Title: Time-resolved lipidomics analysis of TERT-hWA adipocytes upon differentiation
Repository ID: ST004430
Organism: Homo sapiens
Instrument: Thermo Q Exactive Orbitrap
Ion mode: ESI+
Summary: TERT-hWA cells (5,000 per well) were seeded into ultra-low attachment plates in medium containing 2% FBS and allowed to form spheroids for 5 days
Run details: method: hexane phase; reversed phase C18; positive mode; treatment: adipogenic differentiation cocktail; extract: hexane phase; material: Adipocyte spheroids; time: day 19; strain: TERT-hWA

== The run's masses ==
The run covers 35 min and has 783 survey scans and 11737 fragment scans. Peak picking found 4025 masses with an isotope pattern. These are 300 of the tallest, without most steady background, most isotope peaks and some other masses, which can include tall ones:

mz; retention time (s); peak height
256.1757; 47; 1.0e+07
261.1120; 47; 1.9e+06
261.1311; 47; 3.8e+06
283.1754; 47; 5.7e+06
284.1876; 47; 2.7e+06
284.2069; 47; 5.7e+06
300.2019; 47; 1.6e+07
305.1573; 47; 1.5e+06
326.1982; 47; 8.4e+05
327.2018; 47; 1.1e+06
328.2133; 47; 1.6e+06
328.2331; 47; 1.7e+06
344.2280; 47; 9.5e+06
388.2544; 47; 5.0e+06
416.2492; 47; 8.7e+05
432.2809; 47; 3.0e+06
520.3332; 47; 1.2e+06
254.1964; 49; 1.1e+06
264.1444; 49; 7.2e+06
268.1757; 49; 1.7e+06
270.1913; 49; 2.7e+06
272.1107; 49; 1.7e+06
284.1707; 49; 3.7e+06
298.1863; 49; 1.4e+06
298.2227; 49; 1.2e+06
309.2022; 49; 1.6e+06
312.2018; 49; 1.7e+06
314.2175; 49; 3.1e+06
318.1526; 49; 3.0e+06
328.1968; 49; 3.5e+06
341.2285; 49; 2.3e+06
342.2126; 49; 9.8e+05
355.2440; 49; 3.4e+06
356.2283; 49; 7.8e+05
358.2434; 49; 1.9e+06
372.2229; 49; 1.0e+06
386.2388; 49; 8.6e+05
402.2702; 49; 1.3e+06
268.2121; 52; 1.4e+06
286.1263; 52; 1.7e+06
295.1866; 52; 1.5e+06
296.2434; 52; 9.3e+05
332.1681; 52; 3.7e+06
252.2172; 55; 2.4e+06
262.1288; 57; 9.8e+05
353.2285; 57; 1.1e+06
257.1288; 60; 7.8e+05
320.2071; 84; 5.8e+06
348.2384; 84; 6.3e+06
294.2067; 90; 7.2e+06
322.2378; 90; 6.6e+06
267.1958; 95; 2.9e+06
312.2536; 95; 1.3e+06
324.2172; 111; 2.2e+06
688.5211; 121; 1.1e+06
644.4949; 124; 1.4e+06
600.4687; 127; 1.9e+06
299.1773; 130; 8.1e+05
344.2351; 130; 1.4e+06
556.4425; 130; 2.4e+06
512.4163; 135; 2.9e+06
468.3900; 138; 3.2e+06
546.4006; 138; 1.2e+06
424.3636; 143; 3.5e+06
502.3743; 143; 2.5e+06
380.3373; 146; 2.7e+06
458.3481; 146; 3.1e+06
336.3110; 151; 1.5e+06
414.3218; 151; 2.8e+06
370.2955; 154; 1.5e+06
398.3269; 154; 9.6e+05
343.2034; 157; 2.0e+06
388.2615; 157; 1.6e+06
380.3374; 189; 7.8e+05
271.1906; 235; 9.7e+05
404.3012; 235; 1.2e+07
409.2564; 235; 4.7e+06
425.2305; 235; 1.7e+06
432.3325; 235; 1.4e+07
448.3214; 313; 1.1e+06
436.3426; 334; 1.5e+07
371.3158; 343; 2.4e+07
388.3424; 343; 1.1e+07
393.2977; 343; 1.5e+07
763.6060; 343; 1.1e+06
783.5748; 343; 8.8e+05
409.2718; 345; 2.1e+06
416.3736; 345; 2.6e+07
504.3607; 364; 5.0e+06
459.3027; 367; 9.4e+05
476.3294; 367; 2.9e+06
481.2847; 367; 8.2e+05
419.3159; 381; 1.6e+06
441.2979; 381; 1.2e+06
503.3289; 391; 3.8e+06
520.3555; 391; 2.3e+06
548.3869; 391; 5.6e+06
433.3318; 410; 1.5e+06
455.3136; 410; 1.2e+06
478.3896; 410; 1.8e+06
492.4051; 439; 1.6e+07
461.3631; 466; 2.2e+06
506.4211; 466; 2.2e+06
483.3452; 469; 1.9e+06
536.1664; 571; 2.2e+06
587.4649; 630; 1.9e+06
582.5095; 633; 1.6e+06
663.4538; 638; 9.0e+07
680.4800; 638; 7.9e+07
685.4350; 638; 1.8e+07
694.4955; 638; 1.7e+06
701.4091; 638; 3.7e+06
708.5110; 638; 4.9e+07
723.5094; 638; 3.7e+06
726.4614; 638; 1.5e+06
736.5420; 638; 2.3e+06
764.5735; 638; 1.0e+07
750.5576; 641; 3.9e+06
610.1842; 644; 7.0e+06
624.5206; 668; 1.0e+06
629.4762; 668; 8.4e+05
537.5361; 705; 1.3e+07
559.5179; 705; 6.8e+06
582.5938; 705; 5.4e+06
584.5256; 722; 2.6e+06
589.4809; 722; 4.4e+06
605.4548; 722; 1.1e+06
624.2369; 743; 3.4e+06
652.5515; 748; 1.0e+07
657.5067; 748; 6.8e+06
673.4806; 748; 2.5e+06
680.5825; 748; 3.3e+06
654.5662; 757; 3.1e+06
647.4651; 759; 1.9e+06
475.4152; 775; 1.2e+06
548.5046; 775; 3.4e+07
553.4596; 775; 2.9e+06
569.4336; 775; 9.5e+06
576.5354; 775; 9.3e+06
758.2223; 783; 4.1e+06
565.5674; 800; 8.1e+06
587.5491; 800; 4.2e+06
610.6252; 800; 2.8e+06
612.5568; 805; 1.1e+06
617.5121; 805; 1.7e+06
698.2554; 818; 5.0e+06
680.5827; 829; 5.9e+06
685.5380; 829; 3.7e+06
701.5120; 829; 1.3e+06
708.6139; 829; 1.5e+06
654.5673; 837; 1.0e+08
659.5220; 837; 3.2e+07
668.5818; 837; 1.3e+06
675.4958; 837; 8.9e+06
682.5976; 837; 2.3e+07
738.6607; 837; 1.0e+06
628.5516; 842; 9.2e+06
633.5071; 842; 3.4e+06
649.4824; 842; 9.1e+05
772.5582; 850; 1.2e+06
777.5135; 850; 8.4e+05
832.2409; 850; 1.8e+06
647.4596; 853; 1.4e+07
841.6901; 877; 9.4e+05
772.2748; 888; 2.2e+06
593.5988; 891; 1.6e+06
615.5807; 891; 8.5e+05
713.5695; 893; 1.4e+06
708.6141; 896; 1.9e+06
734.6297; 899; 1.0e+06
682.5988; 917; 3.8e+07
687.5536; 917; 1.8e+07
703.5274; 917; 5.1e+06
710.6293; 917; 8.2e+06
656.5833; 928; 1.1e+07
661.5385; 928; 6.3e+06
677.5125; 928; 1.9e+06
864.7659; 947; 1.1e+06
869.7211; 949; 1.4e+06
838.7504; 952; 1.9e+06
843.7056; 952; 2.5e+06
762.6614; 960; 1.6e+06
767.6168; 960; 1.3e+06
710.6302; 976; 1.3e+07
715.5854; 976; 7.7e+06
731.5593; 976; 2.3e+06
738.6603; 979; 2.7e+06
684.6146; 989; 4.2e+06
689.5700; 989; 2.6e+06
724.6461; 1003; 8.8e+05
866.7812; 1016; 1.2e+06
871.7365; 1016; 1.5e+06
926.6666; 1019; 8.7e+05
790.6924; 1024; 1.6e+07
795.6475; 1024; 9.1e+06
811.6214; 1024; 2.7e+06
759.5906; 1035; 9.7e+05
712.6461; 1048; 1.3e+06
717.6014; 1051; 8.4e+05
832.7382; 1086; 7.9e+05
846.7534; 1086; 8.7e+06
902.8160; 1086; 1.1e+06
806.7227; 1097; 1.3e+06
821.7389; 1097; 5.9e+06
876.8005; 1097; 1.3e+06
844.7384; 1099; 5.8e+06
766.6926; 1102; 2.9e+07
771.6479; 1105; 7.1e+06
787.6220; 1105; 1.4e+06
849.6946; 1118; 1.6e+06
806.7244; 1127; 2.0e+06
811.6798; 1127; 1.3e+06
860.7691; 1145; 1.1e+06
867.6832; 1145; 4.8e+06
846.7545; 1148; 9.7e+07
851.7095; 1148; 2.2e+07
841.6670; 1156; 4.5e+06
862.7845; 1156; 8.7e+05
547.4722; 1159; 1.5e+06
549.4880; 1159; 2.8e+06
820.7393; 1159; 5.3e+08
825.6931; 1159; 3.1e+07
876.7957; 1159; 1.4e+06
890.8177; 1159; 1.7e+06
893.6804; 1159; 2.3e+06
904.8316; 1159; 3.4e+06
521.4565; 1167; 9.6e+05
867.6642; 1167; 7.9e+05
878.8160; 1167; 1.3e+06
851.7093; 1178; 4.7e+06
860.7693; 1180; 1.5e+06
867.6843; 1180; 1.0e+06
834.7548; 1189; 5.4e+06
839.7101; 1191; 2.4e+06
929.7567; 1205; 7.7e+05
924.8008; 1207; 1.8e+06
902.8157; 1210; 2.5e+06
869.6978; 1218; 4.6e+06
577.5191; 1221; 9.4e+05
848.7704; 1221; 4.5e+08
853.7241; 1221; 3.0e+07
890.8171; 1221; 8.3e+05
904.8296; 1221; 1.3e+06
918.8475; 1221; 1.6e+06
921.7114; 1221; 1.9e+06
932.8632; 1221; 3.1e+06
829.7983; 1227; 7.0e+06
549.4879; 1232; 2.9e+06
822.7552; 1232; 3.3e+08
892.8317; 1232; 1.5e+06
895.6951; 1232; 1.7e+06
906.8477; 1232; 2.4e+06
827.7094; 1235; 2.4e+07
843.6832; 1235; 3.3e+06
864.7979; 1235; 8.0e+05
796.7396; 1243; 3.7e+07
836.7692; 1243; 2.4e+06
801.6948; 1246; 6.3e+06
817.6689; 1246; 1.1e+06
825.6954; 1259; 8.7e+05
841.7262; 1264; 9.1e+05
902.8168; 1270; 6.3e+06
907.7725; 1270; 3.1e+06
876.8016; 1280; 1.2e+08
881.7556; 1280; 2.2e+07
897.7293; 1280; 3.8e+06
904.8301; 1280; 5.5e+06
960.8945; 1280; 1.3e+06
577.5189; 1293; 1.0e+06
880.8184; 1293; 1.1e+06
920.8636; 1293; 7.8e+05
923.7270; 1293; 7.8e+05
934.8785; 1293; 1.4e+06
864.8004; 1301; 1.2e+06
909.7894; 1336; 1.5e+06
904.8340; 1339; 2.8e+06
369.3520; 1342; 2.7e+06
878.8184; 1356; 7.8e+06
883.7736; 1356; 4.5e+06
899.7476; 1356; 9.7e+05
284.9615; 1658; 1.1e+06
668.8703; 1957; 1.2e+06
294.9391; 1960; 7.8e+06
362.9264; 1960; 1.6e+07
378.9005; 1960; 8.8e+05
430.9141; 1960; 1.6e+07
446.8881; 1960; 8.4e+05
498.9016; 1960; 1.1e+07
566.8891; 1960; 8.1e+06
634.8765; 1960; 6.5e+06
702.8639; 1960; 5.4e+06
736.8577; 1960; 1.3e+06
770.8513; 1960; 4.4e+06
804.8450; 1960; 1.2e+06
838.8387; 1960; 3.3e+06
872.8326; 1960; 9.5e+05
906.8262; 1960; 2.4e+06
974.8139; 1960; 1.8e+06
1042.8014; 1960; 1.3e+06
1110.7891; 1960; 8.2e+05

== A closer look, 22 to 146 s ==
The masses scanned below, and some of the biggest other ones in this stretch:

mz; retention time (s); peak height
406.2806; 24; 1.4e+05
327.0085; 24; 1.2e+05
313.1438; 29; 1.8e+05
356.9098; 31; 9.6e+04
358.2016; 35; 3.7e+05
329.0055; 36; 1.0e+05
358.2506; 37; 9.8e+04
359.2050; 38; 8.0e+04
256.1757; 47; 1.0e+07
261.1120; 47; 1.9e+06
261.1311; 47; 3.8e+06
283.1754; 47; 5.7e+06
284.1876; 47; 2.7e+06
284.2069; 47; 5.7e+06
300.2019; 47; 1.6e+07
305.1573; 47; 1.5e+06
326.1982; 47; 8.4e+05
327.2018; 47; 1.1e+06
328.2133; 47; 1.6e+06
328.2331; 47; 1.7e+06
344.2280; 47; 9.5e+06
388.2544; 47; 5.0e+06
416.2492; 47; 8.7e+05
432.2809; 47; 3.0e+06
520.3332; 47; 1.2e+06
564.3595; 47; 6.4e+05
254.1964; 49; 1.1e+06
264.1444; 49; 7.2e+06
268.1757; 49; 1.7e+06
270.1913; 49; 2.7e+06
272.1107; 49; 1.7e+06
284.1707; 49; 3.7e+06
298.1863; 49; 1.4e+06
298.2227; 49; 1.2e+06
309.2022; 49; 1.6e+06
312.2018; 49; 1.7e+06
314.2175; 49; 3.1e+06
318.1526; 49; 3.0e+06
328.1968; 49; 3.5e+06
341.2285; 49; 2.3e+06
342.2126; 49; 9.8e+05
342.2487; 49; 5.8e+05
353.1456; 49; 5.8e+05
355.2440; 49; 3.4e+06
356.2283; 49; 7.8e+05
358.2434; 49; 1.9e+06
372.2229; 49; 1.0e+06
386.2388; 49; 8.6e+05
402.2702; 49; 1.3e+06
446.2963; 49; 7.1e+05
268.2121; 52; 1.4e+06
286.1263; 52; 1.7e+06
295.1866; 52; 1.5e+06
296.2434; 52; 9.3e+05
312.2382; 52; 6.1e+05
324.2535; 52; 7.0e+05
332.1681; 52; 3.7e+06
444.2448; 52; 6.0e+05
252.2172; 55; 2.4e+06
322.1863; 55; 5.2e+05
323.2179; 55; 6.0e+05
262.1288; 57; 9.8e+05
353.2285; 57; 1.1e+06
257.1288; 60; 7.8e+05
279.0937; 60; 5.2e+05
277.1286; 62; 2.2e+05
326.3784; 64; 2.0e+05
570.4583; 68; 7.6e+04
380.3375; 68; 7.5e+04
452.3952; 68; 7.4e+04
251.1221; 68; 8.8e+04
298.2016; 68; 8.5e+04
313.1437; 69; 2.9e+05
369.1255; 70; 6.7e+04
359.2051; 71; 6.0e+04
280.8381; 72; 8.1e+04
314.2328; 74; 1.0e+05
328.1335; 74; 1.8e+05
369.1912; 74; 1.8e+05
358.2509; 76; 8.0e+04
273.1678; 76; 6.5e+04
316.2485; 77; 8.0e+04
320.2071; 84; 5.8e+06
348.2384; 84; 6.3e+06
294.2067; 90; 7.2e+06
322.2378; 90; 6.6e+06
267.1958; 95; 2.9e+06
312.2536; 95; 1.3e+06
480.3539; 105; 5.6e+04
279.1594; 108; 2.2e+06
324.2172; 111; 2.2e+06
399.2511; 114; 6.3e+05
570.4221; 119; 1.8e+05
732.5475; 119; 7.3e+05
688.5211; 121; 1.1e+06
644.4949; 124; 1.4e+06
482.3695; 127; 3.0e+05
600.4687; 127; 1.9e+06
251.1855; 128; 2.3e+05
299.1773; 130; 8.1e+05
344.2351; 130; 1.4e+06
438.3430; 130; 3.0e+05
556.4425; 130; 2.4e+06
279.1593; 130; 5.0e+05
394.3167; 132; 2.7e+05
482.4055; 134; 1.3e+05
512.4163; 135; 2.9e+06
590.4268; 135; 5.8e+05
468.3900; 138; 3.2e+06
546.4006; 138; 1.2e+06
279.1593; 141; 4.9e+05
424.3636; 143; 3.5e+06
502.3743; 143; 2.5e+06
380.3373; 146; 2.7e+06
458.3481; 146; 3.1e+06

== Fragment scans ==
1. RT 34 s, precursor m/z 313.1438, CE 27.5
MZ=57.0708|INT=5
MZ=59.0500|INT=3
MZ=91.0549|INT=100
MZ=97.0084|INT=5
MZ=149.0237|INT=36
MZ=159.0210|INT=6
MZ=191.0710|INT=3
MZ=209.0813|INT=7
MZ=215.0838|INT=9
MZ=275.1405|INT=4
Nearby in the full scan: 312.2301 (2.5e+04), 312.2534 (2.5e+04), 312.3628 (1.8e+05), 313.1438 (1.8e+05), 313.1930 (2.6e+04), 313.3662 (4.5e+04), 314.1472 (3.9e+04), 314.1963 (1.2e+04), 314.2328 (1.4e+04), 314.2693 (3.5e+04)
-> [M+H]+ of C19H20O4; probably Benzyl butyl phthalate, CCCCOC(=O)c1ccccc1C(=O)OCc1ccccc1 or a near isomer. Class: Benzene and substituted derivatives.
Peak formulas, by exact mass:
  m/z 57.0708 C4H9+
  m/z 91.0549 C7H7+
  m/z 149.0237 C8H5O3+
  m/z 209.0813 C11H13O4+

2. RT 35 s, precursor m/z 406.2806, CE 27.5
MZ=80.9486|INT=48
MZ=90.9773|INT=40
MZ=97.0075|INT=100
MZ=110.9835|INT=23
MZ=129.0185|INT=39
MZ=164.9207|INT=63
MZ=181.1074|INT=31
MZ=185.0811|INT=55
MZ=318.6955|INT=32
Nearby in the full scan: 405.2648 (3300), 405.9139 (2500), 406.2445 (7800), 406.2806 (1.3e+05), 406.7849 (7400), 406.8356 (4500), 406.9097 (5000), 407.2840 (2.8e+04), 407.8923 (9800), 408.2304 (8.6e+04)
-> Tentative composition C20H40NO7+. Some main peaks are unassigned, so the spectrum may be mixed.

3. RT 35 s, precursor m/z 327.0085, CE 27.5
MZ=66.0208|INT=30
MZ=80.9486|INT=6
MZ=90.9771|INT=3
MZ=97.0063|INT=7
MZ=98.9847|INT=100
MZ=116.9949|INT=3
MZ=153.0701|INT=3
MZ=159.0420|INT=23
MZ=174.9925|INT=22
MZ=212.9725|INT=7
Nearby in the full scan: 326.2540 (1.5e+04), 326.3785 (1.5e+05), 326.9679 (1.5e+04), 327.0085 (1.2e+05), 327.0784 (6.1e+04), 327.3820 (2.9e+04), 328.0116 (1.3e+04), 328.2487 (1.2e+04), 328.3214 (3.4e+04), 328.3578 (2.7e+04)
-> Tentative composition C9H19Cl3O4P+. The spectrum may be mixed.

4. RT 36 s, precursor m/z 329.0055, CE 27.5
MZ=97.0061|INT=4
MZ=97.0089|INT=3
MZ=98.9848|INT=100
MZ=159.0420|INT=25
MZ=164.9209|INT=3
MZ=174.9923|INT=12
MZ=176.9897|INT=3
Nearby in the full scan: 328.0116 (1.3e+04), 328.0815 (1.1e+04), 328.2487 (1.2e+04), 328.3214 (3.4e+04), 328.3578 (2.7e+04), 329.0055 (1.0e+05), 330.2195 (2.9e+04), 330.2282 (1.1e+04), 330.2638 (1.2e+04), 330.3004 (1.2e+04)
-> Tentative composition C9H19Cl3O4P+. The selected precursor is its M+2 isotope peak.

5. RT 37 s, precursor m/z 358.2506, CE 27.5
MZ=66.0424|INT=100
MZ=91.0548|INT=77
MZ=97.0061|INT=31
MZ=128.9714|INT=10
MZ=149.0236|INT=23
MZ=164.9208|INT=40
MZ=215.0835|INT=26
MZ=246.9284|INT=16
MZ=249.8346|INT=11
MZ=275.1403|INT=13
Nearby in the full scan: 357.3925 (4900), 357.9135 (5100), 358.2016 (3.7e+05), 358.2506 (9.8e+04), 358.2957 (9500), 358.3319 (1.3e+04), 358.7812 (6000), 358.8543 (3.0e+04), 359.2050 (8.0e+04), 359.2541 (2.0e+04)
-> Low-mass fragments fit 91.0548 C7H7+. Commonly read as 91.0548 (benzyl or tropylium), though other structures fit. No formula scored well. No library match. The spectrum may be mixed.

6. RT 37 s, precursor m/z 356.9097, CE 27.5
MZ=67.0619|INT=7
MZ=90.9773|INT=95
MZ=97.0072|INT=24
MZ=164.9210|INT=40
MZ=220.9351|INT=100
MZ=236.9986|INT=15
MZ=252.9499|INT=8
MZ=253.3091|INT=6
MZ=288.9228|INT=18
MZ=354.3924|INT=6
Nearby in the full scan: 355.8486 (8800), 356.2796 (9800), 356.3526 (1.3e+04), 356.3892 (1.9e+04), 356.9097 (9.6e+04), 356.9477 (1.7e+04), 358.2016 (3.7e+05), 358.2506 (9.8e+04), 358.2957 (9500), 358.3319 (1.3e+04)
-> Likely inorganic or metal-containing ion.

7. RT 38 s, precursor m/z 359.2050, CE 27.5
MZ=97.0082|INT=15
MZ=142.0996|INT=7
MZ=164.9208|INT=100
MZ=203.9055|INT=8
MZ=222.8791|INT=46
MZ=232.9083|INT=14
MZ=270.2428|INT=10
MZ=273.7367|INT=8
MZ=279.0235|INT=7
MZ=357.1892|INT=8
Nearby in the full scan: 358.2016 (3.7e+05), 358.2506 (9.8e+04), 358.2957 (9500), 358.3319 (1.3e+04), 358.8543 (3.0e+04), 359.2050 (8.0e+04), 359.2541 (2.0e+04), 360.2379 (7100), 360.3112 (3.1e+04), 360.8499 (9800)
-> Tentative composition C21H28NO4+. The selected precursor is its M+1 isotope peak.

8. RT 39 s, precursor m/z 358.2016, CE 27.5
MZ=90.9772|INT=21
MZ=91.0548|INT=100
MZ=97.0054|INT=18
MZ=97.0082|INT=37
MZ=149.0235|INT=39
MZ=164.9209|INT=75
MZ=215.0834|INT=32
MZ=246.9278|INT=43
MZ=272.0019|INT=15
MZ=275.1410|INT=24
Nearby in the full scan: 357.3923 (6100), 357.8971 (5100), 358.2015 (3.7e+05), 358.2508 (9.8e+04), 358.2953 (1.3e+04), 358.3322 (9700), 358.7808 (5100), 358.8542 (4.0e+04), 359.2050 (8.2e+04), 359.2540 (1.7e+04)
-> Tentative composition C21H28NO4+. Some main peaks are unassigned, so the spectrum may be mixed.

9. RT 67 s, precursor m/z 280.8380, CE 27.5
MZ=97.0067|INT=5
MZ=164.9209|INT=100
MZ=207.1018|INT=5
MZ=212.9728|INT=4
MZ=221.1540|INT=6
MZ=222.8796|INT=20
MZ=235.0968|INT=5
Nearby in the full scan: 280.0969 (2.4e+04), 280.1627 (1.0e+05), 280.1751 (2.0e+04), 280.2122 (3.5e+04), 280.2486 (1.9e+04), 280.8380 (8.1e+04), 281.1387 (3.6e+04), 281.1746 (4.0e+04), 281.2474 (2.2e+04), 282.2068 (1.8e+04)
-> Likely inorganic or metal-containing ion. The spectrum may be mixed.

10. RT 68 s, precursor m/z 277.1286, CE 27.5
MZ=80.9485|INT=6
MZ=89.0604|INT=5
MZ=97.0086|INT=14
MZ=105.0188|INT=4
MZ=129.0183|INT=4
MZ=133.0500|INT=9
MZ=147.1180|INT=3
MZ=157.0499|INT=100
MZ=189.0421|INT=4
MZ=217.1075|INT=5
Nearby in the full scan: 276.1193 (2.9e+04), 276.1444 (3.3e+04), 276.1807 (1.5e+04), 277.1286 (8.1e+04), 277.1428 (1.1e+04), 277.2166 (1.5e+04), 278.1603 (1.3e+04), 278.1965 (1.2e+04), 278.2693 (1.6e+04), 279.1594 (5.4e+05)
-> Likely Triethyl citrate, CCOC(=O)CC(O)(CC(=O)OCC)C(=O)OCC (C12H20O7, [M+H]+). Class: Carboxylic acids and derivatives.
Structure candidates for C12H20O7 [M+H]+, most likely first:
  Triethyl citrate, CCOC(=O)CC(O)(CC(=O)OCC)C(=O)OCC (0.85)
  not listed (0.15)
Peak formulas, by exact mass:
  m/z 89.0604 C4H9O2+
  m/z 133.0500 C5H9O4+
  m/z 157.0499 C7H9O4+
  m/z 217.1075 C10H17O5+ (loss of C2H4O2)

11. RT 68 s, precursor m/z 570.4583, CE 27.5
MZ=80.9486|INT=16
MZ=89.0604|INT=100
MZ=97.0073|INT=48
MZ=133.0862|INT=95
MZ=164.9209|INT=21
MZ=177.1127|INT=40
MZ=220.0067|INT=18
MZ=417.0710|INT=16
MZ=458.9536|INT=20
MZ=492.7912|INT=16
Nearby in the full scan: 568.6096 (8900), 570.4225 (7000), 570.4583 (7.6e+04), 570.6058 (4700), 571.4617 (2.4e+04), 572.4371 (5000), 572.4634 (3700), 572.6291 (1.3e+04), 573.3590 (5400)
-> Tentative composition C29H64NO9+. A better scan would help confirm this.

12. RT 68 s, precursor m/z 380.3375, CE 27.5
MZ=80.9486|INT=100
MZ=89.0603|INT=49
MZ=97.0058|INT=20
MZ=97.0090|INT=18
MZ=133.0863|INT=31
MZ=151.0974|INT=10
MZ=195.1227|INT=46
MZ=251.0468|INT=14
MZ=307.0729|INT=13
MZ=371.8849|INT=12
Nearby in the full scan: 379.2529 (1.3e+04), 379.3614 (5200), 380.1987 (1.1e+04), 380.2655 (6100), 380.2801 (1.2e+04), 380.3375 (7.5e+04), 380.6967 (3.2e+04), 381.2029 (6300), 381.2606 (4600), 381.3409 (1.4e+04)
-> The ion is C20H46NO5+. Some main peaks are unassigned, so the spectrum may be mixed. The spectrum may be mixed.

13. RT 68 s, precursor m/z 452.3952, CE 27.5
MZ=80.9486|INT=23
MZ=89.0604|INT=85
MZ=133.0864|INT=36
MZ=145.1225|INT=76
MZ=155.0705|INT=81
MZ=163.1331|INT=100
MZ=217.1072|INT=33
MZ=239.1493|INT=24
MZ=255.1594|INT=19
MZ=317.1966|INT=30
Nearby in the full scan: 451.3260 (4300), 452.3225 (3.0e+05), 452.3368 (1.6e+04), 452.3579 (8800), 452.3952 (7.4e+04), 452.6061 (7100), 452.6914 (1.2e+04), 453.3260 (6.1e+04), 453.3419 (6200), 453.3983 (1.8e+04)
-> C24H54NO6+; most likely C24H50O6 as [M+NH4]+. No structure assigned. The spectrum may be mixed.
Structure candidates for C24H50O6 [M+NH4]+, most likely first:
  CCCCCCCCCCCCCCOCCOCCOCCOCCOCCO (0.19)
  CCCCCCCCCCOCCOCCOCCOCCOCCOCCCC (0.09)
  not listed (0.72)
Peak formulas, by exact mass:
  m/z 145.1225 C8H17O2+
  m/z 155.0705 C8H11O3+
  m/z 163.1331 C8H19O3+
  m/z 239.1493 C10H23O6+

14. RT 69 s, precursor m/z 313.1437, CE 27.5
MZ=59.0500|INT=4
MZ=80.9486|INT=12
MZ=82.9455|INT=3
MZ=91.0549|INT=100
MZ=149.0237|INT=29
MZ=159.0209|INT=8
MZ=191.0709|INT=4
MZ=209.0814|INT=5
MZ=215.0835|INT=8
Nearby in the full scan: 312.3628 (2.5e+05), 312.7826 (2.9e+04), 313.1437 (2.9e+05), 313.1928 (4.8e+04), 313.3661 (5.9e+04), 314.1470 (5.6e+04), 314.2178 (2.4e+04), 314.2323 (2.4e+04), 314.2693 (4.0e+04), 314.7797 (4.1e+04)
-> [M+H]+ of C19H20O4; probably Benzyl butyl phthalate, CCCCOC(=O)c1ccccc1C(=O)OCc1ccccc1 or a near isomer. Class: Benzene and substituted derivatives.
Peak formulas, by exact mass:
  m/z 91.0549 C7H7+
  m/z 149.0237 C8H5O3+
  m/z 209.0814 C11H13O4+

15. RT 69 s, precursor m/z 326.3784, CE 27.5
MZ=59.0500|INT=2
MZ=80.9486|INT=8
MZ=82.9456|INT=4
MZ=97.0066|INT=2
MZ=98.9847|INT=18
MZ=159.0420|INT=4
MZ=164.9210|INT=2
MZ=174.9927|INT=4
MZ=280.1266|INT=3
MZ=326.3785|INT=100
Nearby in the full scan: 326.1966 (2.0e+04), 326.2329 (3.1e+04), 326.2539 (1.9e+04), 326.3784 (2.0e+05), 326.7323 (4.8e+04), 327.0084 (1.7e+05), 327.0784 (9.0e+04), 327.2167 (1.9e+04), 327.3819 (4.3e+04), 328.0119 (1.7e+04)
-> No formula scored well. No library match.

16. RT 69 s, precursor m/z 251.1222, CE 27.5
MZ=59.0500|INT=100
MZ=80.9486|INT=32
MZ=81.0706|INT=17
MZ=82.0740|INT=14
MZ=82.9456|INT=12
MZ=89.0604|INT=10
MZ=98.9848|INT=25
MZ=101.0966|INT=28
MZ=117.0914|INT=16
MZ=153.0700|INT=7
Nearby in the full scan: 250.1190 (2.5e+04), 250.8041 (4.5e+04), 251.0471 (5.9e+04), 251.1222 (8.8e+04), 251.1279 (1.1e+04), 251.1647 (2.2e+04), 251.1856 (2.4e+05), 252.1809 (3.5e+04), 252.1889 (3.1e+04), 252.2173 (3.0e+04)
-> Low-mass fragments fit 117.0914 C6H13O2+, 81.0706 C6H9+. No formula scored well. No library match. The spectrum may be mixed.

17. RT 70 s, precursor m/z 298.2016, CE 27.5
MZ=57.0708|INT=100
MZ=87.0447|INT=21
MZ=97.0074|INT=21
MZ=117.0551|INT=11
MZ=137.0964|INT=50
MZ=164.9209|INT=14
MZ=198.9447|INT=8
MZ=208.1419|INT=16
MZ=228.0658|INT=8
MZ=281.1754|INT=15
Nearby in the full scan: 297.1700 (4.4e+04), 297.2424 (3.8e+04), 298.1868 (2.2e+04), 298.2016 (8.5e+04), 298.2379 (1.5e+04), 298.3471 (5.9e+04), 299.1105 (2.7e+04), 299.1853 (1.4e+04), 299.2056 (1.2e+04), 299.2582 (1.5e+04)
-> C16H28NO4+; most likely C16H24O4 as [M+NH4]+. No structure assigned. The spectrum may be mixed.
Peak formulas, by exact mass:
  m/z 57.0708 C4H9+
  m/z 87.0447 C4H7O2+
  m/z 117.0551 C5H9O3+
  m/z 137.0964 C9H13O+
  m/z 281.1754 C16H25O4+ (loss of NH3)

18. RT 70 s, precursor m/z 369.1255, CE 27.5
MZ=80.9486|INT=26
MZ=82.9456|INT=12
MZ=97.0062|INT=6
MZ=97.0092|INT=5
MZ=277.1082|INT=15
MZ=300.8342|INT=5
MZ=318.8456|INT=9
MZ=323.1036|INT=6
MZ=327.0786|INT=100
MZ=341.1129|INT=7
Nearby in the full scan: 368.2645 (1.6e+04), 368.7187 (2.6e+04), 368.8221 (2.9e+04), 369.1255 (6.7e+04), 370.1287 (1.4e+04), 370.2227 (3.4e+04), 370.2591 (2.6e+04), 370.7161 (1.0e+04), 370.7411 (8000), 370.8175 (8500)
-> Tentatively 2-Isopropylphenyl diphenyl phosphate, CC(C)c1ccccc1OP(=O)(Oc1ccccc1)Oc1ccccc1 or a related isomer (C21H21O4P, [M+H]+). The spectrum may be mixed.
Structure candidates for C21H21O4P [M+H]+, most likely first:
  2-Isopropylphenyl diphenyl phosphate, CC(C)c1ccccc1OP(=O)(Oc1ccccc1)Oc1ccccc1 (0.11)
  not listed (0.89)
Peak formulas, by exact mass:
  m/z 97.0062 CH6O3P+
  m/z 327.0786 C18H16O4P+ (loss of C3H6)

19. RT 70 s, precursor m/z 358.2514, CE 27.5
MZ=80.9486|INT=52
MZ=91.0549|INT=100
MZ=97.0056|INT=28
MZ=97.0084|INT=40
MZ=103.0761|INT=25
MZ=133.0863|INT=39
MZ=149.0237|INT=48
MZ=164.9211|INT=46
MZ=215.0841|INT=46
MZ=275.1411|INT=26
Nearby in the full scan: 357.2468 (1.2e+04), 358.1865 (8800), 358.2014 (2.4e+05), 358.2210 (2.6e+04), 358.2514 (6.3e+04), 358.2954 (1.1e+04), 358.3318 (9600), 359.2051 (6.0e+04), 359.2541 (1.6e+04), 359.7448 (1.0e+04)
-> Low-mass fragments fit 133.0863 C6H13O3+, 103.0761 C5H11O2+, 91.0549 C7H7+. Commonly read as 133.0863 (polyethylene glycol unit), 91.0549 (benzyl or tropylium), though other structures fit. No formula scored well. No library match. The spectrum may be mixed.

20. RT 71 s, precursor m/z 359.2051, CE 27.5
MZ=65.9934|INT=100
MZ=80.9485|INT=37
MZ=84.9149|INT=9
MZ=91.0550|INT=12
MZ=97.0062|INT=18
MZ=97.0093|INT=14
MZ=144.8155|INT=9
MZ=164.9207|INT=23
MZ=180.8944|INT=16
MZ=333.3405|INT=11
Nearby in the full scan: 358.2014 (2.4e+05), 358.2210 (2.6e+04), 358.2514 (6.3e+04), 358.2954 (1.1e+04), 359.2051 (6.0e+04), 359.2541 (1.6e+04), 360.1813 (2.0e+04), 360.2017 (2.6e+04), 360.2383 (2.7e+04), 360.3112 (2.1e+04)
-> Tentative composition C21H28NO4+. The selected precursor is its M+1 isotope peak.

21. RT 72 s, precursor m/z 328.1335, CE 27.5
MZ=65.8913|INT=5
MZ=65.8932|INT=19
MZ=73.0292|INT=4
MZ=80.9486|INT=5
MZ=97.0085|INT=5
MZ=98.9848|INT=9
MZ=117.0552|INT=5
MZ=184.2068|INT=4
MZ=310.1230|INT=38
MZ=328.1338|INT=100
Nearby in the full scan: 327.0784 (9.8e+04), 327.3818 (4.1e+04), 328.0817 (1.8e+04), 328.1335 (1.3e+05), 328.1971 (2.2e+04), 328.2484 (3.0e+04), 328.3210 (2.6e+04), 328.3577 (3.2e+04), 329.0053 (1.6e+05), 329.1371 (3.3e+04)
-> Precursor loses H2O to 310.1230. Low-mass fragments fit 117.0552 C5H9O3+, 73.0292 C3H5O2+. No formula scored well. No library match. The spectrum may be mixed.

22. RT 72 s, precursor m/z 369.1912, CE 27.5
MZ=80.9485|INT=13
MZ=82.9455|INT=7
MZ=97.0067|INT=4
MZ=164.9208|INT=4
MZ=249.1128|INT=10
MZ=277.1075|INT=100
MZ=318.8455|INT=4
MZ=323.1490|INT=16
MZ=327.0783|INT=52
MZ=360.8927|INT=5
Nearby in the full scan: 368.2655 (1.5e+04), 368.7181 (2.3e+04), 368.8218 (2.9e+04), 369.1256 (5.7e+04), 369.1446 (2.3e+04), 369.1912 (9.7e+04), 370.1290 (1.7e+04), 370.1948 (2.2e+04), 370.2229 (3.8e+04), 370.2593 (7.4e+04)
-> C19H29O7+; most likely C19H28O7 as [M+H]+. No structure assigned. Some main peaks are unassigned, so the spectrum may be mixed. The spectrum may be mixed.

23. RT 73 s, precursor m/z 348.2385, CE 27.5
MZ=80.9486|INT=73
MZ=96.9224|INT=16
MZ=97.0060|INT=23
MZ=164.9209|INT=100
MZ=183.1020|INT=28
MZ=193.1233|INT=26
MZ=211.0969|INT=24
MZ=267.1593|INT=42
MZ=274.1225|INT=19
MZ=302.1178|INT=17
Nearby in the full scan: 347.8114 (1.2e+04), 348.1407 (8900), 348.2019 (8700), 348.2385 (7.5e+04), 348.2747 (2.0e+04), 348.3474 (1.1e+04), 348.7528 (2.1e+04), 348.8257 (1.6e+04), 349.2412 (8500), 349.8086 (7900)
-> Tentative composition C17H34NO6+. The call may need more than this one scan. Some main peaks are unassigned, so the spectrum may be mixed. The spectrum may be mixed.

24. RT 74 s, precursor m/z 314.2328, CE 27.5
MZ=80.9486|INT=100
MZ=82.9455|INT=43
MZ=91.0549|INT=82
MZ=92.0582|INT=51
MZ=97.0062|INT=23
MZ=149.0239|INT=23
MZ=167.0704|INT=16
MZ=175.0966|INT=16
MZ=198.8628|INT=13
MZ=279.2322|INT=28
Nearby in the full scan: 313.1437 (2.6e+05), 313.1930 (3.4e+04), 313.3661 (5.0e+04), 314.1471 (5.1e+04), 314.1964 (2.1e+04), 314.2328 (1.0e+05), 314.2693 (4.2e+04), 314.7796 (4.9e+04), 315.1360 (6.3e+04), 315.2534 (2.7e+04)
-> Tentative composition C17H32NO4+. Some main peaks are unassigned, so the spectrum may be mixed. The spectrum may be mixed.

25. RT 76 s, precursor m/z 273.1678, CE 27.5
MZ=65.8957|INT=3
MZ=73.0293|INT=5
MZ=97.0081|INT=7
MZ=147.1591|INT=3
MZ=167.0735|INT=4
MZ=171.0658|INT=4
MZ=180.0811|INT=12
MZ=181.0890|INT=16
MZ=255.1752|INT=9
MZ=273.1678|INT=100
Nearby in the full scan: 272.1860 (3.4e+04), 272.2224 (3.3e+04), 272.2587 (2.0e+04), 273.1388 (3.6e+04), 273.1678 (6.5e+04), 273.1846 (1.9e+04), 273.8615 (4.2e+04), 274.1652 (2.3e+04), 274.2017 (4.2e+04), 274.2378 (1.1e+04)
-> The ion is C12H26NaO5+. Another ion of the same compound would help confirm this. The spectrum may be mixed.

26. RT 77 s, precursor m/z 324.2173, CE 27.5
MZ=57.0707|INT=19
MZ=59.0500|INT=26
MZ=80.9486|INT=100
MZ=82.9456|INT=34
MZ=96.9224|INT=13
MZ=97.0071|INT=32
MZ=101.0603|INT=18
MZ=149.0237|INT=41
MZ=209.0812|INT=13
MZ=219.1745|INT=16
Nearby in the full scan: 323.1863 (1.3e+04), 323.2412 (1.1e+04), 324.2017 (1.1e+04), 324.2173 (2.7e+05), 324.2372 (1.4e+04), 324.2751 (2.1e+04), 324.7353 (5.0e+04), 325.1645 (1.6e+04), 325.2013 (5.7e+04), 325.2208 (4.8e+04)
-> C18H30NO4+; most likely C18H26O4 as [M+NH4]+. No structure assigned. Some main peaks are unassigned, so the spectrum may be mixed.

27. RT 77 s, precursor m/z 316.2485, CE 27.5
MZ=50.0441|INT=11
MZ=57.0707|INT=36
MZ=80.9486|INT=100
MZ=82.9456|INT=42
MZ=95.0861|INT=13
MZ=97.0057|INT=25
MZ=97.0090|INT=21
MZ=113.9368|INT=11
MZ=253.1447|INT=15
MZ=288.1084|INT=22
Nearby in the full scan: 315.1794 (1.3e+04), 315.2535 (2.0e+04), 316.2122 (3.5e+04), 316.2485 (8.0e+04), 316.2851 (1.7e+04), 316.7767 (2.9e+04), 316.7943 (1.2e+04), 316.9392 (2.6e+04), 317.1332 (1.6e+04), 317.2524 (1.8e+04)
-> Tentative composition C17H34NO4+. Another ion of the same compound would help confirm this. Some main peaks are unassigned, so the spectrum may be mixed. The spectrum may be mixed.

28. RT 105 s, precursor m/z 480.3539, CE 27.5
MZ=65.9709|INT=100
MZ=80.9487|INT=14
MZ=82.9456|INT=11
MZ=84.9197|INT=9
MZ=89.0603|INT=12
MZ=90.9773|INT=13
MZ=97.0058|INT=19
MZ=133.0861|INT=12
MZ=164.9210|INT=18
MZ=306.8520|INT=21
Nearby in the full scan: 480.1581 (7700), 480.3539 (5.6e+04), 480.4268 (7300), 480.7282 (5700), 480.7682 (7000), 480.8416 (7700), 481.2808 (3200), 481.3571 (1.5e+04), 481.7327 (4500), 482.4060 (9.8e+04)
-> Low-mass fragments fit 133.0861 C6H13O3+, 89.0603 C4H9O2+. No formula scored well. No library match.

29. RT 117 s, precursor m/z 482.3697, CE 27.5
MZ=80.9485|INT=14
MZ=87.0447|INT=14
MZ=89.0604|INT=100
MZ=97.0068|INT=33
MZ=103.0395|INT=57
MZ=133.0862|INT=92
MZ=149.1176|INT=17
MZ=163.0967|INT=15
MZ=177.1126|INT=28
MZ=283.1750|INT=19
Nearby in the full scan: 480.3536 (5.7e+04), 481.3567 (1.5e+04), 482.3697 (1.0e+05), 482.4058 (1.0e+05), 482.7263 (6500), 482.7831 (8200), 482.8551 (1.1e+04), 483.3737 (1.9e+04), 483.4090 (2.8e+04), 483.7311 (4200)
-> C24H52NO8+; most likely C24H48O8 as [M+NH4]+. No structure assigned. Class: Carboxylic acids and derivatives.
Structure candidates for C24H48O8 [M+NH4]+, most likely first:
  3,6,9,12,15,18-Hexaoxatriacontanoic acid, CCCCCCCCCCCCOCCOCCOCCOCCOCCOCC(=O)O (0.16)
  CCCCCCCCCCCCOC(=O)COCCOCCOCCOCCOCCO (in silico) (0.08)
  not listed (0.76)
Peak formulas, by exact mass:
  m/z 87.0447 C4H7O2+
  m/z 89.0604 C4H9O2+
  m/z 103.0395 C4H7O3+
  m/z 133.0862 C6H13O3+
  m/z 149.1176 C7H17O3+
  m/z 163.0967 C7H15O4+
  m/z 177.1126 C8H17O4+

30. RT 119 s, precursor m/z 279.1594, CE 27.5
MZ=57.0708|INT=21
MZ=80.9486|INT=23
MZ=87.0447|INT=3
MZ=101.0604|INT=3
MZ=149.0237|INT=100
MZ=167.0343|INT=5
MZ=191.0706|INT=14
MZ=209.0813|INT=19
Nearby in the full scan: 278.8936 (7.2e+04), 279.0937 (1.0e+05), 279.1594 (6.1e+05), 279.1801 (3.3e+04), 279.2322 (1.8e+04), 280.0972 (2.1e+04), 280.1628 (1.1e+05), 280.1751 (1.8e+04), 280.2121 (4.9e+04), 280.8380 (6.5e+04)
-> C16H23O4+; most likely C16H22O4 as [M+H]+. No structure assigned. Class: Benzene and substituted derivatives.
Structure candidates for C16H22O4 [M+H]+, most likely first:
  2-O-pentan-2-yl 1-O-propyl benzene-1,2-dicarboxylate, CCCOC(=O)c1ccccc1C(=O)OC(C)CCC (0.06)
  Dibutyl phthalate, CCCCOC(=O)c1ccccc1C(=O)OCCCC (0.04)
  Diisobutyl phthalate, CC(C)COC(=O)c1ccccc1C(=O)OCC(C)C (0.03)
  not listed (0.87)
Peak formulas, by exact mass:
  m/z 57.0708 C4H9+
  m/z 149.0237 C8H5O3+
  m/z 167.0343 C8H7O4+
  m/z 191.0706 C11H11O3+ (loss of C5H12O)
  m/z 209.0813 C11H13O4+ (loss of C5H10)

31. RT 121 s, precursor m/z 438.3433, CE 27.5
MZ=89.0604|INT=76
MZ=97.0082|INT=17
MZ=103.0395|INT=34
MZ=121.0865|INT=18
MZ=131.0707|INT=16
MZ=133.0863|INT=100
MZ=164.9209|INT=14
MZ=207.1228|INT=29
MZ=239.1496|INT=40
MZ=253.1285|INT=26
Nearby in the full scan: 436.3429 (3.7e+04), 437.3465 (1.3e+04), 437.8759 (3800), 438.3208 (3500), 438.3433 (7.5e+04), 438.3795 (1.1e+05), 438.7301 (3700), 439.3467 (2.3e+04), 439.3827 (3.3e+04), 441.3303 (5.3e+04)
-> C22H48NO7+; most likely C22H44O7 as [M+NH4]+. No structure assigned. Class: Carboxylic acids and derivatives.
Structure candidates for C22H44O7 [M+NH4]+, most likely first:
  3,6,9,12,15-Pentaoxaheptacosanoicacid, CCCCCCCCCCCCOCCOCCOCCOCCOCC(=O)O (0.15)
  CCCCCCCCCCCCOC(=O)COCCOCCOCCOCCO (in silico) (0.04)
  not listed (0.81)
Peak formulas, by exact mass:
  m/z 89.0604 C4H9O2+
  m/z 103.0395 C4H7O3+
  m/z 121.0865 C5H13O3+
  m/z 131.0707 C6H11O3+
  m/z 133.0863 C6H13O3+
  m/z 207.1228 C9H19O5+
  m/z 239.1496 C10H23O6+
  m/z 253.1285 C10H21O7+

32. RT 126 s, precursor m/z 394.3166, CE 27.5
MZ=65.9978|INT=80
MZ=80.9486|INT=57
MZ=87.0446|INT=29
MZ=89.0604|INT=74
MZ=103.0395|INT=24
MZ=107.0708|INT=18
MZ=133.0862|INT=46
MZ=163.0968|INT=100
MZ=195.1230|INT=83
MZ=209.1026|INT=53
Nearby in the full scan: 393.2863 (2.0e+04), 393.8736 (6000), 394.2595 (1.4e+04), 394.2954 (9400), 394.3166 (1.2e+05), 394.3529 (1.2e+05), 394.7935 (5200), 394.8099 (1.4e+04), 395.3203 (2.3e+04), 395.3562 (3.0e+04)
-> The ion is C20H44NO6+.
Peak formulas, by exact mass:
  m/z 87.0446 C4H7O2+
  m/z 89.0604 C4H9O2+
  m/z 103.0395 C4H7O3+
  m/z 107.0708 C4H11O3+
  m/z 133.0862 C6H13O3+
  m/z 163.0968 C7H15O4+
  m/z 195.1230 C8H19O5+
  m/z 209.1026 C8H17O6+

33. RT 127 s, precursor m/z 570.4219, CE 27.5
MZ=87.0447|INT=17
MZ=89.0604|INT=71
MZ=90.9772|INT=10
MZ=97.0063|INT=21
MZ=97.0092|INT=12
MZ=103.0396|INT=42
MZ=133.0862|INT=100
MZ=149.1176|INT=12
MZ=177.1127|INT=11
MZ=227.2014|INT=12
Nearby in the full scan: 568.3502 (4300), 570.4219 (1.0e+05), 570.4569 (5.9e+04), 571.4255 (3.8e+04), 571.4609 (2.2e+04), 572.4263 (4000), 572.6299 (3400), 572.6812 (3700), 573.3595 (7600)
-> C28H60NO10+; most likely C28H56O10 as [M+NH4]+. No structure assigned. Class: Carboxylic acids and derivatives.
Structure candidates for C28H56O10 [M+NH4]+, most likely first:
  CCCCCCCCCCCCOC(=O)COCCOCCOCCOCCOCCOCCOCCO (in silico) (0.12)
  CCCCCCCCCCCCOCCOCCOCCOCCOCCOCCOCCOCC(=O)O (0.05)
  not listed (0.83)
Peak formulas, by exact mass:
  m/z 87.0447 C4H7O2+
  m/z 89.0604 C4H9O2+
  m/z 103.0396 C4H7O3+
  m/z 133.0862 C6H13O3+
  m/z 149.1176 C7H17O3+
  m/z 177.1127 C8H17O4+
  m/z 227.2014 C14H27O2+

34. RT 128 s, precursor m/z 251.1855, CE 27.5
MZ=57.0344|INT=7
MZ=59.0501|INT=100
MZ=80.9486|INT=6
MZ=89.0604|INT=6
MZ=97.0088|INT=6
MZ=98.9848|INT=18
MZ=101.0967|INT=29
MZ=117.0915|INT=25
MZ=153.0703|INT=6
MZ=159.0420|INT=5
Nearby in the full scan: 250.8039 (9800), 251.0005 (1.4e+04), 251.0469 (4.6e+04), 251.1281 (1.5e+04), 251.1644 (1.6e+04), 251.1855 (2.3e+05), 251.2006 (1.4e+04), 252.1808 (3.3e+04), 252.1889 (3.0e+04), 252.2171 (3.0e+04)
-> C12H27O5+; most likely C12H26O5 as [M+H]+. No structure assigned. Class: Organooxygen compounds.
Structure candidates for C12H26O5 [M+H]+, most likely first:
  Tetrapropylene glycol, CC(O)COC(C)COC(C)COC(C)CO (0.31)
  1-[2-[2-(2-hydroxypropoxy)propoxy]propoxy]propan-2-ol, CC(O)COCC(C)OCC(C)OCC(C)O (0.06)
  3-[3-[3-(3-hydroxypropoxy)propoxy]propoxy]propan-1-ol, OCCCOCCCOCCCOCCCO (0.05)
  CC(O)COC(C)COCC(C)OCC(C)O (0.03)
  not listed (0.55)
Peak formulas, by exact mass:
  m/z 57.0344 C3H5O+
  m/z 59.0501 C3H7O+
  m/z 89.0604 C4H9O2+
  m/z 101.0967 C6H13O+
  m/z 117.0915 C6H13O2+

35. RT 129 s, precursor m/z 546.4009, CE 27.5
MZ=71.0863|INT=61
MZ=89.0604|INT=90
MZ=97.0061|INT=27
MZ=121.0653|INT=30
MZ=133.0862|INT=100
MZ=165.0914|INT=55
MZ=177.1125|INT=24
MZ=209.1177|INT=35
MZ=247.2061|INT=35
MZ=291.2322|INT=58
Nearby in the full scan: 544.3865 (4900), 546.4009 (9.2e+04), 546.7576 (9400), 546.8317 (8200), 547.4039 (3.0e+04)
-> C29H56NO8+; most likely C29H52O8 as [M+NH4]+. No structure assigned. Class: Phenol ethers.
Structure candidates for C29H52O8 [M+NH4]+, most likely first:
  CCCCCCCCCc1ccc(OCCOCCOCCOCCOCCOCCOCCO)cc1 (0.49)
  CCCCCCC(C)(C)c1ccc(OCCOCCOCCOCCOCCOCCOCCO)cc1 (0.06)
  CCC(C)CCC(CC)c1ccc(OCCOCCOCCOCCOCCOCCOCCO)cc1 (0.05)
  CC(C)CCCCCCc1ccc(OCCOCCOCCOCCOCCOCCOCCO)cc1 (0.03)
  not listed (0.37)
Peak formulas, by exact mass:
  m/z 71.0863 C5H11+
  m/z 121.0653 C8H9O+
  m/z 165.0914 C10H13O2+
  m/z 209.1177 C12H17O3+
  m/z 247.2061 C17H27O+
  m/z 291.2322 C19H31O2+

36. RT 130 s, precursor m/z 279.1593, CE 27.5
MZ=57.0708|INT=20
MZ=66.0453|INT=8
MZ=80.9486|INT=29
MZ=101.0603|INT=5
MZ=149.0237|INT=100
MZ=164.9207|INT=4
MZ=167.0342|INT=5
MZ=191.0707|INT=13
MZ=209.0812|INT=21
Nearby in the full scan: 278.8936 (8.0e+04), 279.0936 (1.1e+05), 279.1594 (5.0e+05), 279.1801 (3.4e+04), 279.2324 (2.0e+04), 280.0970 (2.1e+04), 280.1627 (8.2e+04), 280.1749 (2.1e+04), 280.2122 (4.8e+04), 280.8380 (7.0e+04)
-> C16H23O4+; most likely C16H22O4 as [M+H]+. No structure assigned. Class: Benzene and substituted derivatives.
Structure candidates for C16H22O4 [M+H]+, most likely first:
  2-O-pentan-2-yl 1-O-propyl benzene-1,2-dicarboxylate, CCCOC(=O)c1ccccc1C(=O)OC(C)CCC (0.05)
  Dibutyl phthalate, CCCCOC(=O)c1ccccc1C(=O)OCCCC (0.04)
  Diisobutyl phthalate, CC(C)COC(=O)c1ccccc1C(=O)OCC(C)C (0.03)
  not listed (0.88)
Peak formulas, by exact mass:
  m/z 57.0708 C4H9+
  m/z 101.0603 C5H9O2+
  m/z 149.0237 C8H5O3+
  m/z 167.0342 C8H7O4+
  m/z 191.0707 C11H11O3+ (loss of C5H12O)
  m/z 209.0812 C11H13O4+ (loss of C5H10)

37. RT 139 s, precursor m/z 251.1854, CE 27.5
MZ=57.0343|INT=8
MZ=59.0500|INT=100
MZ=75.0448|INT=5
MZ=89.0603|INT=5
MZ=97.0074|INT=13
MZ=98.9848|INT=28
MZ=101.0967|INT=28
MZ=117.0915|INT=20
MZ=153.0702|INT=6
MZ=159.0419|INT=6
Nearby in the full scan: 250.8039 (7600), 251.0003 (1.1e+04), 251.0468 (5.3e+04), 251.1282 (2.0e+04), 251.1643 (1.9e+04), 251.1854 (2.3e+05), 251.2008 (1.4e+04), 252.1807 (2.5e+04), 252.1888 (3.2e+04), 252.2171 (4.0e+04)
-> C12H27O5+; most likely C12H26O5 as [M+H]+. No structure assigned. Class: Organooxygen compounds.
Structure candidates for C12H26O5 [M+H]+, most likely first:
  Tetrapropylene glycol, CC(O)COC(C)COC(C)COC(C)CO (0.31)
  1-[2-[2-(2-hydroxypropoxy)propoxy]propoxy]propan-2-ol, CC(O)COCC(C)OCC(C)OCC(C)O (0.06)
  3-[3-[3-(3-hydroxypropoxy)propoxy]propoxy]propan-1-ol, OCCCOCCCOCCCOCCCO (0.05)
  CC(O)COC(C)COCC(C)OCC(C)O (0.03)
  not listed (0.55)
Peak formulas, by exact mass:
  m/z 57.0343 C3H5O+
  m/z 59.0500 C3H7O+
  m/z 75.0448 C3H7O2+
  m/z 89.0603 C4H9O2+
  m/z 101.0967 C6H13O+
  m/z 117.0915 C6H13O2+

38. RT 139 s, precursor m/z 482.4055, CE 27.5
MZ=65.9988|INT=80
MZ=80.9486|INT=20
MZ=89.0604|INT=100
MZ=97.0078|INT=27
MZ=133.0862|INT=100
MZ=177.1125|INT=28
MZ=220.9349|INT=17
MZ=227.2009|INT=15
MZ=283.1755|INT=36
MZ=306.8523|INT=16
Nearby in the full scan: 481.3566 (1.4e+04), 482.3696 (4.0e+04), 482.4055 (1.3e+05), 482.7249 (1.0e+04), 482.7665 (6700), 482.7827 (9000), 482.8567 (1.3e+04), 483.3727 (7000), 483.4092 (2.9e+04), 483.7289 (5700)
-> C25H56NO7+; most likely C25H52O7 as [M+NH4]+. No structure assigned. Class: Organooxygen compounds.
Structure candidates for C25H52O7 [M+NH4]+, most likely first:
  CCCCCCCCCCCCCOCCOCCOCCOCCOCCOCCO (0.23)
  not listed (0.77)
Peak formulas, by exact mass:
  m/z 227.2009 C14H27O2+
  m/z 283.1755 C12H27O7+

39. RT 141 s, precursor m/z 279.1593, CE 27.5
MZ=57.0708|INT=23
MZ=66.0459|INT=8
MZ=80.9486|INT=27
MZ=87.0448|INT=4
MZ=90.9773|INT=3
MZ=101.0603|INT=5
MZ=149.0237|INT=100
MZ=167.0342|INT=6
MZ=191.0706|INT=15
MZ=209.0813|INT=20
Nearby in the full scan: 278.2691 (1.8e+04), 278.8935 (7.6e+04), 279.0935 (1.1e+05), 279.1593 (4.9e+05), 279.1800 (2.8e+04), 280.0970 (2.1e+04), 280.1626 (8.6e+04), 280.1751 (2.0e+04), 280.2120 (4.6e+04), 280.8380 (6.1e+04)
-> C16H23O4+; most likely C16H22O4 as [M+H]+. No structure assigned. Class: Benzene and substituted derivatives.
Structure candidates for C16H22O4 [M+H]+, most likely first:
  2-O-pentan-2-yl 1-O-propyl benzene-1,2-dicarboxylate, CCCOC(=O)c1ccccc1C(=O)OC(C)CCC (0.05)
  Dibutyl phthalate, CCCCOC(=O)c1ccccc1C(=O)OCCCC (0.04)
  Diisobutyl phthalate, CC(C)COC(=O)c1ccccc1C(=O)OCC(C)C (0.03)
  not listed (0.88)
Peak formulas, by exact mass:
  m/z 57.0708 C4H9+
  m/z 101.0603 C5H9O2+
  m/z 149.0237 C8H5O3+
  m/z 167.0342 C8H7O4+
  m/z 191.0706 C11H11O3+ (loss of C5H12O)
  m/z 209.0813 C11H13O4+ (loss of C5H10)

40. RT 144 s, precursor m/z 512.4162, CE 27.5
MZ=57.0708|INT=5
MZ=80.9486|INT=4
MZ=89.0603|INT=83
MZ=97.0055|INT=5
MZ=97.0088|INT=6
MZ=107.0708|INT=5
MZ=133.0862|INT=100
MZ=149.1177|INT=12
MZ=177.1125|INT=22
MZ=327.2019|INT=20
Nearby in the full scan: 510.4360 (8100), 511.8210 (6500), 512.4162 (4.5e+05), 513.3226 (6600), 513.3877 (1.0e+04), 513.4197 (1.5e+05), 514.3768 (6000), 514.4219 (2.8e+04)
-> C26H58NO8+; most likely C26H54O8 as [M+NH4]+. No structure assigned. Class: Organooxygen compounds.
Structure candidates for C26H54O8 [M+NH4]+, most likely first:
  Dodecylheptaglycol, CCCCCCCCCCCCOCCOCCOCCOCCOCCOCCOCCO (0.32)
  CCCCCCCCCCC(C)OCCOCCOCCOCCOCCOCCOCCO (in silico) (0.04)
  not listed (0.64)
Peak formulas, by exact mass:
  m/z 57.0708 C4H9+
  m/z 89.0603 C4H9O2+
  m/z 107.0708 C4H11O3+
  m/z 133.0862 C6H13O3+
  m/z 149.1177 C7H17O3+
  m/z 177.1125 C8H17O4+
  m/z 327.2019 C14H31O8+

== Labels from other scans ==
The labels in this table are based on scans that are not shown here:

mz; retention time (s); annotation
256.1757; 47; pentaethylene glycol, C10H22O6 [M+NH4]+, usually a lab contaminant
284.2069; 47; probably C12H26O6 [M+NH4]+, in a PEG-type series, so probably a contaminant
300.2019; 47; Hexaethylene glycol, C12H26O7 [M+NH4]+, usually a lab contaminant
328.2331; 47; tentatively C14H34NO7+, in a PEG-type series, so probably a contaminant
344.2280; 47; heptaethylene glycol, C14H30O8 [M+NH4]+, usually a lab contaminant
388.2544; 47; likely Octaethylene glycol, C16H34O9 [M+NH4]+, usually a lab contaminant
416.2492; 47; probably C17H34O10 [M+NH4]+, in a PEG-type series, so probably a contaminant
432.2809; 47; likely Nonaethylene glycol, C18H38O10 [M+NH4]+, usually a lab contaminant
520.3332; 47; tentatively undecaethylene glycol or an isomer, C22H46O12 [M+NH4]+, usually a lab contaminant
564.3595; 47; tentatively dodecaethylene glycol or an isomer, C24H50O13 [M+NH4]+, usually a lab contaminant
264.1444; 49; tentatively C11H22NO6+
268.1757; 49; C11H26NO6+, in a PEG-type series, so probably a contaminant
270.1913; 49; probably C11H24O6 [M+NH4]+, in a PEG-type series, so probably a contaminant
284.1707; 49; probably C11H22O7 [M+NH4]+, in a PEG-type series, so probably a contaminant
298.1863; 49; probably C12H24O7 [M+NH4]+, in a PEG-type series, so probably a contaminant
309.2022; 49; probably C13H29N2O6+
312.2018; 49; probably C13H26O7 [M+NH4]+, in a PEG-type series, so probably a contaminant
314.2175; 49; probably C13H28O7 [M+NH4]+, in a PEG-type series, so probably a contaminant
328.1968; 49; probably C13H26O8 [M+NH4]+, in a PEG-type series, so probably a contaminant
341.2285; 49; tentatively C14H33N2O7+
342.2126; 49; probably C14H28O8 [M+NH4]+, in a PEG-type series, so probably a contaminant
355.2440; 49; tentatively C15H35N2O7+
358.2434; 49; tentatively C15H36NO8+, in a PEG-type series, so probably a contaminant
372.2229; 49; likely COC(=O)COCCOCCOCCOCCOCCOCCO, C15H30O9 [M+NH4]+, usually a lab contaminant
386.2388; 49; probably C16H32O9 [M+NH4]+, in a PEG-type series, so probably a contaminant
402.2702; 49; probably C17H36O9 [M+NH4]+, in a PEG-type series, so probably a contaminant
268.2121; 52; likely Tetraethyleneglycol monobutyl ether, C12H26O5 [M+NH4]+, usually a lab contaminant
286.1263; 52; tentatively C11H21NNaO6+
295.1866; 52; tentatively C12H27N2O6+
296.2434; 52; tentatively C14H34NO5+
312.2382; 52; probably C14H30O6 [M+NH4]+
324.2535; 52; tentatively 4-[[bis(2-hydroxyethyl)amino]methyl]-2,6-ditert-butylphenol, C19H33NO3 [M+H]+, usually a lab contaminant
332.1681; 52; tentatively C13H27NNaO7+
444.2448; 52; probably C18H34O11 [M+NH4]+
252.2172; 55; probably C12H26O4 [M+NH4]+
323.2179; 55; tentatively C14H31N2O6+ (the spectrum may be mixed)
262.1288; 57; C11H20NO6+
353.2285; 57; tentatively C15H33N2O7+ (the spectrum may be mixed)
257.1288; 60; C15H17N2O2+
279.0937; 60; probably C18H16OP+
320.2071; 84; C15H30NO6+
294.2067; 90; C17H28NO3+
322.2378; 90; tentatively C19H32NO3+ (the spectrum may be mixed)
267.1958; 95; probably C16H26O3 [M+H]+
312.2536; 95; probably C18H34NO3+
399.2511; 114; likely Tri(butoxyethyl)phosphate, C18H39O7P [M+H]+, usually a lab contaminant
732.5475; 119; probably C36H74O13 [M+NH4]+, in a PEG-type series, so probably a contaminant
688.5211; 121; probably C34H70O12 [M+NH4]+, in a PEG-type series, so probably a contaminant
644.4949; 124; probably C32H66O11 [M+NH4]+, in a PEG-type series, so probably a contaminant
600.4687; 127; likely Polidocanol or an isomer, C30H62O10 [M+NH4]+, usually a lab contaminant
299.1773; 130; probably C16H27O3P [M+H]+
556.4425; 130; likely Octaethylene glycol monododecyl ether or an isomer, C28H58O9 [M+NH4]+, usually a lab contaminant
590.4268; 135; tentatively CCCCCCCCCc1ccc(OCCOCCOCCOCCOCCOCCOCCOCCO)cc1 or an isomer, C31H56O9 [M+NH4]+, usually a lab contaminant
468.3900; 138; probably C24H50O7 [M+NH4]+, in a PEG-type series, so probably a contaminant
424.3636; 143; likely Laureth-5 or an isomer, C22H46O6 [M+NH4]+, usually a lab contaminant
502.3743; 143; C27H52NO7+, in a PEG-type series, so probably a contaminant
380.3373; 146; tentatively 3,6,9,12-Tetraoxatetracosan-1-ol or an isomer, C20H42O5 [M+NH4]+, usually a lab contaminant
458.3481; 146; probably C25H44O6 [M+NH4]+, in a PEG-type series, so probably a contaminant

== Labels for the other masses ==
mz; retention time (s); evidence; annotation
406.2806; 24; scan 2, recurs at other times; tentatively C20H40NO7+ (the spectrum may be mixed) (perhaps background, or a peak's tail)
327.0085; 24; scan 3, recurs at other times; tentatively C9H19Cl3O4P+ (the spectrum may be mixed) (perhaps background, or a peak's tail)
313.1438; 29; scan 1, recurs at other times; likely Benzyl butyl phthalate or an isomer, C19H20O4 [M+H]+, usually a lab contaminant (perhaps background, or a peak's tail)
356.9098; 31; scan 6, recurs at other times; probably an inorganic or metal-containing ion (perhaps background, or a peak's tail)
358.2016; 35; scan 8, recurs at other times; tentatively C21H28NO4+ (the spectrum may be mixed) (perhaps background, or a peak's tail)
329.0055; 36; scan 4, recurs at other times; perhaps an isotope peak of C9H19Cl3O4P+ (perhaps background, or a peak's tail)
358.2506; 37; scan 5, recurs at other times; unknown (perhaps background, or a peak's tail)
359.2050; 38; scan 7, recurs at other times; perhaps an isotope peak of C21H28NO4+ (perhaps background, or a peak's tail)
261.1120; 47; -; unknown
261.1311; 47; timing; probably [M+Na]+ of the molecule that gives 256.1757 (pentaethylene glycol), usually a lab contaminant
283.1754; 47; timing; probably [M+H]+ of the molecule that gives 300.2019 (Hexaethylene glycol), usually a lab contaminant
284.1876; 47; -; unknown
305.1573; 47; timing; probably [M+Na]+ of the molecule that gives 300.2019 (Hexaethylene glycol), usually a lab contaminant
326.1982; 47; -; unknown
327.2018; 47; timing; probably [M+H]+ of the molecule that gives 344.2280 (heptaethylene glycol), usually a lab contaminant
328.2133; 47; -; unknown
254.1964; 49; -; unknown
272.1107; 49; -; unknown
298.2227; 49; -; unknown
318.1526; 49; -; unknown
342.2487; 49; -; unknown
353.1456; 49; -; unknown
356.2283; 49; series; likely a PEG-type polymer or detergent, in a series 44.026 Da apart in neutral mass
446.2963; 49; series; likely a PEG-type polymer or detergent, in a series 44.026 Da apart in neutral mass
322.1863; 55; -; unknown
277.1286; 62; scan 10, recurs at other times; likely Triethyl citrate, C12H20O7 [M+H]+, usually a lab contaminant (perhaps background, or a peak's tail)
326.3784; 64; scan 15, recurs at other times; unknown (perhaps background, or a peak's tail)
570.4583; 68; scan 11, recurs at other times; tentatively C29H64NO9+ (perhaps background, or a peak's tail)
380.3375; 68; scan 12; probably C20H46NO5+ (the spectrum may be mixed)
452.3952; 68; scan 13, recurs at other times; probably C24H50O6 [M+NH4]+ (the spectrum may be mixed) (perhaps background, or a peak's tail)
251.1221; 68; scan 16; unknown
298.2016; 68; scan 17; probably C16H24O4 [M+NH4]+ (the spectrum may be mixed)
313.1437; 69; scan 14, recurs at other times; likely Benzyl butyl phthalate or an isomer, C19H20O4 [M+H]+, usually a lab contaminant (perhaps background, or a peak's tail)
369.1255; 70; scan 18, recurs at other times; tentatively 2-Isopropylphenyl diphenyl phosphate or an isomer, C21H21O4P [M+H]+ (the spectrum may be mixed), usually a lab contaminant (perhaps background, or a peak's tail)
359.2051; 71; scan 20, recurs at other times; perhaps an isotope peak of C21H28NO4+ (perhaps background, or a peak's tail)
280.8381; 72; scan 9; probably an inorganic or metal-containing ion
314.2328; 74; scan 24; tentatively C17H32NO4+ (the spectrum may be mixed)
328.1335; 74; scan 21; unknown
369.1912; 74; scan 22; probably C19H28O7 [M+H]+ (the spectrum may be mixed)
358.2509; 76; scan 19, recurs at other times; unknown (perhaps background, or a peak's tail)
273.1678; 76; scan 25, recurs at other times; probably C12H26NaO5+ (the spectrum may be mixed) (perhaps background, or a peak's tail)
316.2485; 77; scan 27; tentatively C17H34NO4+ (the spectrum may be mixed)
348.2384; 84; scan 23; tentatively C17H34NO6+ (the spectrum may be mixed)
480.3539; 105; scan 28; unknown
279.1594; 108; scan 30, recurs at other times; probably C16H22O4 [M+H]+ (perhaps background, or a peak's tail)
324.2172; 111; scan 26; probably C18H26O4 [M+NH4]+ (the spectrum may be mixed)
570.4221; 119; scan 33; probably C28H56O10 [M+NH4]+, in a PEG-type series, so probably a contaminant
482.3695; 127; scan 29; probably C24H48O8 [M+NH4]+, in a PEG-type series, so probably a contaminant
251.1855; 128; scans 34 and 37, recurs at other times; probably C12H26O5 [M+H]+ (perhaps background, or a peak's tail)
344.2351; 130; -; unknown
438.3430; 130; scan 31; probably C22H44O7 [M+NH4]+, in a PEG-type series, so probably a contaminant
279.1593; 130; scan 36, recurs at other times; probably C16H22O4 [M+H]+ (perhaps background, or a peak's tail)
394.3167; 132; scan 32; C20H44NO6+, in a PEG-type series, so probably a contaminant
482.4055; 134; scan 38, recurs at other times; probably C25H52O7 [M+NH4]+ (perhaps background, or a peak's tail)
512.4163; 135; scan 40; probably C26H54O8 [M+NH4]+, in a PEG-type series, so probably a contaminant
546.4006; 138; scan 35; probably C29H52O8 [M+NH4]+, in a PEG-type series, so probably a contaminant
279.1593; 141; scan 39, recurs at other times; probably C16H22O4 [M+H]+ (perhaps background, or a peak's tail)

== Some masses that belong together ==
- At 47 s, 3 masses probably come from one molecule, Hexaethylene glycol (C12H26O7), usually a lab contaminant: 300.2019 [M+NH4]+, 283.1754 [M+H]+ and 305.1573 [M+Na]+.
- At 47 s, 2 masses probably come from one molecule, pentaethylene glycol (C10H22O6), usually a lab contaminant: 256.1757 [M+NH4]+ and 261.1311 [M+Na]+.
- At 47 s, 2 masses probably come from one molecule, heptaethylene glycol (C14H30O8), usually a lab contaminant: 344.2280 [M+NH4]+ and 327.2018 [M+H]+.